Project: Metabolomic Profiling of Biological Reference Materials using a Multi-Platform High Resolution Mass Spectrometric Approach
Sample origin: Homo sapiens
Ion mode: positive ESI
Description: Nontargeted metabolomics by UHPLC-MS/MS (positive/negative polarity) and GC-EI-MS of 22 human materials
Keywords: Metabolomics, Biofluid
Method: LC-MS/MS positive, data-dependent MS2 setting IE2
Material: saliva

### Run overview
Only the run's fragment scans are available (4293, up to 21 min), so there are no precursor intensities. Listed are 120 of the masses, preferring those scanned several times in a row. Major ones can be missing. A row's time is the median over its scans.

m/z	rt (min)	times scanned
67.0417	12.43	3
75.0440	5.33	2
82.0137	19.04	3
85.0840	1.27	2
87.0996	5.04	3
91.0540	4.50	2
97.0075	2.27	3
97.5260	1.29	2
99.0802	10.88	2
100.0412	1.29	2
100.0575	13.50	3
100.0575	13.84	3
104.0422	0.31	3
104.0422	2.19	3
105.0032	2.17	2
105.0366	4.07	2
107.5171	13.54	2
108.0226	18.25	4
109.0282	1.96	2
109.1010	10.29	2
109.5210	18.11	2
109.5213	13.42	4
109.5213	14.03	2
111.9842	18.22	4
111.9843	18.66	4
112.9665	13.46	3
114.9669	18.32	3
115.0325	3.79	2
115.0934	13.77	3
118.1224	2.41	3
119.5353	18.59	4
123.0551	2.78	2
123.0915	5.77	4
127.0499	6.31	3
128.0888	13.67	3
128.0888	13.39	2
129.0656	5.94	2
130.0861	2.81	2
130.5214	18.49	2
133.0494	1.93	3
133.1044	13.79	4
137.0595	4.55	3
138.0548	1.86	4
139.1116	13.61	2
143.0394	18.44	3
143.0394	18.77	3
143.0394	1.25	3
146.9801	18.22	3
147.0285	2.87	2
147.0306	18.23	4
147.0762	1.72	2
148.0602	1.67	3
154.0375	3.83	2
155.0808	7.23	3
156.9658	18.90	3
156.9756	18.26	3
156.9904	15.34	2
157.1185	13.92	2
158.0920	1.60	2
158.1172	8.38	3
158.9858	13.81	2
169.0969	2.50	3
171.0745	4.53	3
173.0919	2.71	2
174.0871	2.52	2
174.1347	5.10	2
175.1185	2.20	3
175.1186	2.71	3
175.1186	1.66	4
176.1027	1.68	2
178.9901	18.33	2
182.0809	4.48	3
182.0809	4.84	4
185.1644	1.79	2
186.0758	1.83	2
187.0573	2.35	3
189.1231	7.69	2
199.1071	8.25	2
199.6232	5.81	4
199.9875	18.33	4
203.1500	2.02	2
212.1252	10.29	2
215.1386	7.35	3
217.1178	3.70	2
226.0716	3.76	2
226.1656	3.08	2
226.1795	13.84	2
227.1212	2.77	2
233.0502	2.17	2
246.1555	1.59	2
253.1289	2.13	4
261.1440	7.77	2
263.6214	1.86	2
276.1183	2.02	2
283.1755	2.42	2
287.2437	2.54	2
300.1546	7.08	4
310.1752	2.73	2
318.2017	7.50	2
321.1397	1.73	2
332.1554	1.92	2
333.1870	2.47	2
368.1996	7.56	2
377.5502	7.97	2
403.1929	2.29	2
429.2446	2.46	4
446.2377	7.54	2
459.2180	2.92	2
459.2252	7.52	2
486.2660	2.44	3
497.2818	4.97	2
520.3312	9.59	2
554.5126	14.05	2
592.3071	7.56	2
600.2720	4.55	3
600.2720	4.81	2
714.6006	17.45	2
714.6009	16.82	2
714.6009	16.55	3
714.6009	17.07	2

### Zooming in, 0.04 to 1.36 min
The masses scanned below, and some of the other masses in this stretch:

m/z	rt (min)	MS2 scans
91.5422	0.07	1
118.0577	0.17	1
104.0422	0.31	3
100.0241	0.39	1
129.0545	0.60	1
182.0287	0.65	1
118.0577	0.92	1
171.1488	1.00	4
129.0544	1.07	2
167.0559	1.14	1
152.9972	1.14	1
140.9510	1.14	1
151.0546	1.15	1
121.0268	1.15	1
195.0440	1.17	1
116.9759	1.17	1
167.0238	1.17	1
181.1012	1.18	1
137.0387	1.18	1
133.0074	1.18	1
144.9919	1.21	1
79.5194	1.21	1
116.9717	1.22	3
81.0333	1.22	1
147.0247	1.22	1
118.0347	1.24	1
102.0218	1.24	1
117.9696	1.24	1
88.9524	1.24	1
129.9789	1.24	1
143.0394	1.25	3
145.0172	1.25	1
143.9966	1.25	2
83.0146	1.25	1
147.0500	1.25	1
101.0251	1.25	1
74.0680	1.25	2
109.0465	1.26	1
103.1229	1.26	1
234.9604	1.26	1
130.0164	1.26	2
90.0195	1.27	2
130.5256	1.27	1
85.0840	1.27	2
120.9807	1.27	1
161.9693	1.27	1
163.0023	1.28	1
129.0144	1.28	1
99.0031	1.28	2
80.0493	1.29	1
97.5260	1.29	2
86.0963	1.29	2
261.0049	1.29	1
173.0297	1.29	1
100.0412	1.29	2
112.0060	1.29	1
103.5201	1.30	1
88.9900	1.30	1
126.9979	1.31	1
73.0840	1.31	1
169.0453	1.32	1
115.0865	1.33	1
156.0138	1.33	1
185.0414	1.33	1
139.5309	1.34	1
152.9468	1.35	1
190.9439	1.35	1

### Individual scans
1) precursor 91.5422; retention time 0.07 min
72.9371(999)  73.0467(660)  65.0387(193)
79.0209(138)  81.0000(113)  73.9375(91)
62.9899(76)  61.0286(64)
Formula: undetermined. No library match.

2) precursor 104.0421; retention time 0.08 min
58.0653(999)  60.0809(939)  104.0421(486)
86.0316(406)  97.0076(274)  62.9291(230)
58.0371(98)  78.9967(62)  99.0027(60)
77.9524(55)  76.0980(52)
Best ion formula, uncertain: C4H7O3+. The selected precursor is its M+1 isotope peak.

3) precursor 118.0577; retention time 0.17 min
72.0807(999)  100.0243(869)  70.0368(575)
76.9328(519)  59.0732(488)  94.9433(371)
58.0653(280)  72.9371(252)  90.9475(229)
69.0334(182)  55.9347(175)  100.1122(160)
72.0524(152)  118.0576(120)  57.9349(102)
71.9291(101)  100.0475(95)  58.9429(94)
Best ion formula, uncertain: C5H9O3+. The selected precursor is its M+1 isotope peak.

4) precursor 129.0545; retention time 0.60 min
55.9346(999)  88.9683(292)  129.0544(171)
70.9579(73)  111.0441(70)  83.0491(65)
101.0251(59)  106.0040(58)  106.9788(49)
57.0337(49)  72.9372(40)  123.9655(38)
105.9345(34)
Best ion formula, uncertain: C6H9O3+. Much of the strong signal is not assigned to this ion.

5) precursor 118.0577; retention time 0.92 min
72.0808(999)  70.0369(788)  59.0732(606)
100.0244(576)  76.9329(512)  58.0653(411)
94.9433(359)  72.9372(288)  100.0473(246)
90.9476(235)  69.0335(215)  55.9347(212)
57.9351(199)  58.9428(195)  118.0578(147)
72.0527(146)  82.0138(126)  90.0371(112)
The ion is C5H9O3+. The selected precursor is its M+1 isotope peak.

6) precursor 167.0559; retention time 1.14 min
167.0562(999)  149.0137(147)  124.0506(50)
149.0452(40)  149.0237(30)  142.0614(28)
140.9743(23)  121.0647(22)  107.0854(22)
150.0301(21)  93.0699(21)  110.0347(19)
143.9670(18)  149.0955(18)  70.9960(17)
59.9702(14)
Ion C6H7N4O2+, likely [M+H]+ of C6H6N4O2; structure open.

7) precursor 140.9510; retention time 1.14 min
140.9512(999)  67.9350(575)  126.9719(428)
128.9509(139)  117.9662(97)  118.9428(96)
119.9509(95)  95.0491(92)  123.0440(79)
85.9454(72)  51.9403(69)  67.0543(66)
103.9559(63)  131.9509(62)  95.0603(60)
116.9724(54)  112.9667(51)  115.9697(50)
Likely inorganic or metal-containing ion.

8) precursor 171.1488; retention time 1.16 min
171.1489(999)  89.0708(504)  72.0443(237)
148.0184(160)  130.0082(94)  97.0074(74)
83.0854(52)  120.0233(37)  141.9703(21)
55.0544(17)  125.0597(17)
Ion C9H19N2O+, likely [M+H]+ of C9H18N2O; structure open.
Ranked candidates for C9H18N2O [M+H]+: 3-Cyclohexyl-1,1-dimethylurea, CN(C)C(=O)NC1CCCCC1, p=42%; other, p=58%
Annotated peaks: 72.0443 C3H6NO+; 83.0854 C6H11+; 89.0708 C3H9N2O+; 171.1489 C9H19N2O+ (precursor)

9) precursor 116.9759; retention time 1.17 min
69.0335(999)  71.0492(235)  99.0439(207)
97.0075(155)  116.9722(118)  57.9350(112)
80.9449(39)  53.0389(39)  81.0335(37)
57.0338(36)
Formula: undetermined. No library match.

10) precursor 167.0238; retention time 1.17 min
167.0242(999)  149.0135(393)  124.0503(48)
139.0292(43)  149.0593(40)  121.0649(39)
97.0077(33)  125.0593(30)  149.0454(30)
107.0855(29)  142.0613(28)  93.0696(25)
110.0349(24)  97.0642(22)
Neutral losses: H2O to 149.0135, CO to 139.0292. Formula: undetermined. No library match.

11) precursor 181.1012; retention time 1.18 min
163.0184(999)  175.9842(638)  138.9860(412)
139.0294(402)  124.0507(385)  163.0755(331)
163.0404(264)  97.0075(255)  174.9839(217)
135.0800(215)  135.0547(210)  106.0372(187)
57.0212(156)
Formula: undetermined. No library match.

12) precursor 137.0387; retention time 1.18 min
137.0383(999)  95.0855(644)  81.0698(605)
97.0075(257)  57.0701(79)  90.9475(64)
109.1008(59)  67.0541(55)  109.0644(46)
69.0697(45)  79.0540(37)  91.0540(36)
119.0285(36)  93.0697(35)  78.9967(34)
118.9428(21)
Formula: undetermined. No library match.

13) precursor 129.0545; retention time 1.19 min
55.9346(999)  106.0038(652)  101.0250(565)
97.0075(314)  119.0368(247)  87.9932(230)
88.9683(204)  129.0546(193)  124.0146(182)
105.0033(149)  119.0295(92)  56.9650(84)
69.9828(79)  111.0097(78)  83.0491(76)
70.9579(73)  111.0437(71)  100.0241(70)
Best ion formula, uncertain: C6H9O3+. This ion alone may not settle the call. Much of the strong signal is not assigned to this ion.

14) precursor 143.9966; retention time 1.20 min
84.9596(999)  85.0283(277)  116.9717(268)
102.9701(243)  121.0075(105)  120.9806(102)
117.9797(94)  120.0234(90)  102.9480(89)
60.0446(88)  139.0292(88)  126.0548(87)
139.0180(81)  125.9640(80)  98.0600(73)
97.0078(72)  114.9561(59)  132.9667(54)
Likely inorganic or metal-containing ion. A better scan would help confirm this.

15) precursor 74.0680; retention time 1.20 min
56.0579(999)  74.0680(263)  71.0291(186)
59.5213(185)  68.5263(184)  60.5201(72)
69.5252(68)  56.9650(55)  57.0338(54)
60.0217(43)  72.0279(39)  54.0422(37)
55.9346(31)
The ion is C4H9O+. The selected precursor is its M+1 isotope peak.

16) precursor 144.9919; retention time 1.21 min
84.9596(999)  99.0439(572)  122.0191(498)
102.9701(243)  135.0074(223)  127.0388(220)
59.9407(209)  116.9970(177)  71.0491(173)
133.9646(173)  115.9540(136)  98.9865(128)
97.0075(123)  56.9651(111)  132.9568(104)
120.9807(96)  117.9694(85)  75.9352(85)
Neutral losses: CO to 116.9970, CH2O2 to 98.9865. Formula: undetermined. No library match.

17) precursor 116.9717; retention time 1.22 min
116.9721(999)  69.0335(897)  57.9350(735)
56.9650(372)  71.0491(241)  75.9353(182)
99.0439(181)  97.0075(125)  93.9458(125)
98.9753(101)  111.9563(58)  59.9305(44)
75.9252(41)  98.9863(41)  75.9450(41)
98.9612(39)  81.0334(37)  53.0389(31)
Likely inorganic or metal-containing ion.

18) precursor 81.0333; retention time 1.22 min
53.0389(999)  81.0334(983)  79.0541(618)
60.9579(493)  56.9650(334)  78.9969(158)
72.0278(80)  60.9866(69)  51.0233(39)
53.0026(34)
The ion is C5H5O+. A better scan would help confirm this.

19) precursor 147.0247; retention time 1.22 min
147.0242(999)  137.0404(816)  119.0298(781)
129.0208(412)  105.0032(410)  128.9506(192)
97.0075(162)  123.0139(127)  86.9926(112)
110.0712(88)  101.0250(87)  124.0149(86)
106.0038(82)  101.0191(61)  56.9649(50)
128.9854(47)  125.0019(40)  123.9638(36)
Neutral losses: CO to 119.0298. Formula: undetermined. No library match.

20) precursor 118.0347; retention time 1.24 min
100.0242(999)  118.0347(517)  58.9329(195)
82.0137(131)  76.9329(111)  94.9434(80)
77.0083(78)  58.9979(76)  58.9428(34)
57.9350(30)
Likely magnesium adduct ion: MgC2H8NO3+.

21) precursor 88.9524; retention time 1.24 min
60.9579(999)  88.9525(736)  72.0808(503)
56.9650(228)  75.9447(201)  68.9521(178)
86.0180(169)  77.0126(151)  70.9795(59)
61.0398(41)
Likely inorganic or metal-containing ion.

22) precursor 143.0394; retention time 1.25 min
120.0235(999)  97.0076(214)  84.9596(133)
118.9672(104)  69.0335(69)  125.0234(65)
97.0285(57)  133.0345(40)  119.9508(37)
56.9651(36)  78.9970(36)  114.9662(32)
Fragments with one fitting formula: 69.0335 C4H5O+. Formula: undetermined. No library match.

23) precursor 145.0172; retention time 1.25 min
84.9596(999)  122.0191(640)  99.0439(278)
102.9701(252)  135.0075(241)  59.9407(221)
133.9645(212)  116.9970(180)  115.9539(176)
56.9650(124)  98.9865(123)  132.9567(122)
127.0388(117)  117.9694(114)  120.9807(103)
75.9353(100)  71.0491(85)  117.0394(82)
Neutral losses: C3H6 to 102.9701. Fragments with one fitting formula: 99.0439 C5H7O2+, 71.0491 C4H7O+. Formula: undetermined. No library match.

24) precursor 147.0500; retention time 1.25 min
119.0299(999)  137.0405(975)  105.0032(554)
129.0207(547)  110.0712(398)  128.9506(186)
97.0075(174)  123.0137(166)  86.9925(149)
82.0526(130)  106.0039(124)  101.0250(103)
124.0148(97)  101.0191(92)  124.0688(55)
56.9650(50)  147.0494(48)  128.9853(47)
Likely magnesium adduct ion: MgC4H11O4+.

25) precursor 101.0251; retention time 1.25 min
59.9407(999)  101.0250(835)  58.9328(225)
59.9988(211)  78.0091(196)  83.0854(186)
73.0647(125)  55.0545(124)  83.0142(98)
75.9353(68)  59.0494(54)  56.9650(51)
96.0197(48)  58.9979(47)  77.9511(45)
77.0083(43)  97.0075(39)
Formula: undetermined. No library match.

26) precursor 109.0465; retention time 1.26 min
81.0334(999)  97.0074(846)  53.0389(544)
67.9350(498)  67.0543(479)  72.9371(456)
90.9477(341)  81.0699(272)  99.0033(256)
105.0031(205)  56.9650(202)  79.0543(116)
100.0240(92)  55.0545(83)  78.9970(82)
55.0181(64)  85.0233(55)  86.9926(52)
Formula: undetermined. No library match.

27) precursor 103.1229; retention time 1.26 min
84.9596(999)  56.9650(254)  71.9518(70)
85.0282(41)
Ion C5H15N2+, likely [M+H]+ of C5H14N2; structure open. Much of the strong signal is not assigned to this ion.

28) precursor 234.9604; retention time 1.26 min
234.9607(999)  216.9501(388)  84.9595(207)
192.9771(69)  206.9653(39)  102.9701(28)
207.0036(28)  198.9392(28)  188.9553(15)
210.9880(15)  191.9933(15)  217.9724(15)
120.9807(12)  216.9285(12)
Likely inorganic or metal-containing ion.

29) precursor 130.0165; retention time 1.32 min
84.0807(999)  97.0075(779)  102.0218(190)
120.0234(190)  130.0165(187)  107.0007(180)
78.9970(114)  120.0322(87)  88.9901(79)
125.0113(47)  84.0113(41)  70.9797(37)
Neutral losses: CO to 102.0218. Formula: undetermined. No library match.

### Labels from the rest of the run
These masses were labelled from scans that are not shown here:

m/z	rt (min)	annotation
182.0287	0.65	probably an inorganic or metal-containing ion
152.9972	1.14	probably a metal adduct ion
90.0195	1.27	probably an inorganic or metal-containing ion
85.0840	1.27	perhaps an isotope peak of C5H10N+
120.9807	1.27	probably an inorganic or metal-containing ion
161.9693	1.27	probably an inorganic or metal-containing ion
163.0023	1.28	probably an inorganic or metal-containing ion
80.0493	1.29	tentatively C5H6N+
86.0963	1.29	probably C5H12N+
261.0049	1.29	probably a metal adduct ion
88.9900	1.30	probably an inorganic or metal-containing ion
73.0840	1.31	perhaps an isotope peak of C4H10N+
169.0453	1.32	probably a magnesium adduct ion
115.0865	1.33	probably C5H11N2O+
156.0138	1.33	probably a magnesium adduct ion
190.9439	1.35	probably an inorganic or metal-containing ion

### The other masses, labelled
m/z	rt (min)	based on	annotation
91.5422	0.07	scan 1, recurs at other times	unknown (perhaps background, or a peak's tail)
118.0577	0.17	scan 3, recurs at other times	perhaps an isotope peak of C5H9O3+ (perhaps background, or a peak's tail)
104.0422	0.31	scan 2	perhaps an isotope peak of C4H7O3+
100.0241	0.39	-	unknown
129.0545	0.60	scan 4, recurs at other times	tentatively C6H9O3+ (the spectrum may be mixed) (perhaps background, or a peak's tail)
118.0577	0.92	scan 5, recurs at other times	perhaps an isotope peak of C5H9O3+ (perhaps background, or a peak's tail)
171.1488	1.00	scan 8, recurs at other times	probably C9H18N2O [M+H]+ (perhaps background, or a peak's tail)
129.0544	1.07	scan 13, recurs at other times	tentatively C6H9O3+ (the spectrum may be mixed) (perhaps background, or a peak's tail)
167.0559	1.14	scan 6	probably C6H6N4O2 [M+H]+
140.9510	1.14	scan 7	probably an inorganic or metal-containing ion
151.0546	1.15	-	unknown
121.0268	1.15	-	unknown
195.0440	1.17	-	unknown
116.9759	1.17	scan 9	unknown
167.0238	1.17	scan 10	unknown
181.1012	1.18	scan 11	unknown
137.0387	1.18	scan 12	unknown
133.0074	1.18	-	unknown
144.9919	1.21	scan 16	unknown
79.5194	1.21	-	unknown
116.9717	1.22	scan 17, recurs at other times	probably an inorganic or metal-containing ion (perhaps background, or a peak's tail)
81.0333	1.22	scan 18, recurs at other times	probably C5H5O+ (perhaps background, or a peak's tail)
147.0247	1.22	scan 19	unknown
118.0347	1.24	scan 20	probably a magnesium adduct ion
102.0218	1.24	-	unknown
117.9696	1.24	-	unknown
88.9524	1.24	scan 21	probably an inorganic or metal-containing ion
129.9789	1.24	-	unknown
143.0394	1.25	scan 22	unknown
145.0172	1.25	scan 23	unknown
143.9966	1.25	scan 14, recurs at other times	probably an inorganic or metal-containing ion (perhaps background, or a peak's tail)
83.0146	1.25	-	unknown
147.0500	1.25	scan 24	probably a magnesium adduct ion
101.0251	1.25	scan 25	unknown
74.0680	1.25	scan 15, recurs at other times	perhaps an isotope peak of C4H9O+ (perhaps background, or a peak's tail)
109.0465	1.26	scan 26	unknown
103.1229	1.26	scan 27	probably C5H14N2 [M+H]+ (the spectrum may be mixed)
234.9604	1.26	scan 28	probably an inorganic or metal-containing ion
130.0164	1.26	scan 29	unknown
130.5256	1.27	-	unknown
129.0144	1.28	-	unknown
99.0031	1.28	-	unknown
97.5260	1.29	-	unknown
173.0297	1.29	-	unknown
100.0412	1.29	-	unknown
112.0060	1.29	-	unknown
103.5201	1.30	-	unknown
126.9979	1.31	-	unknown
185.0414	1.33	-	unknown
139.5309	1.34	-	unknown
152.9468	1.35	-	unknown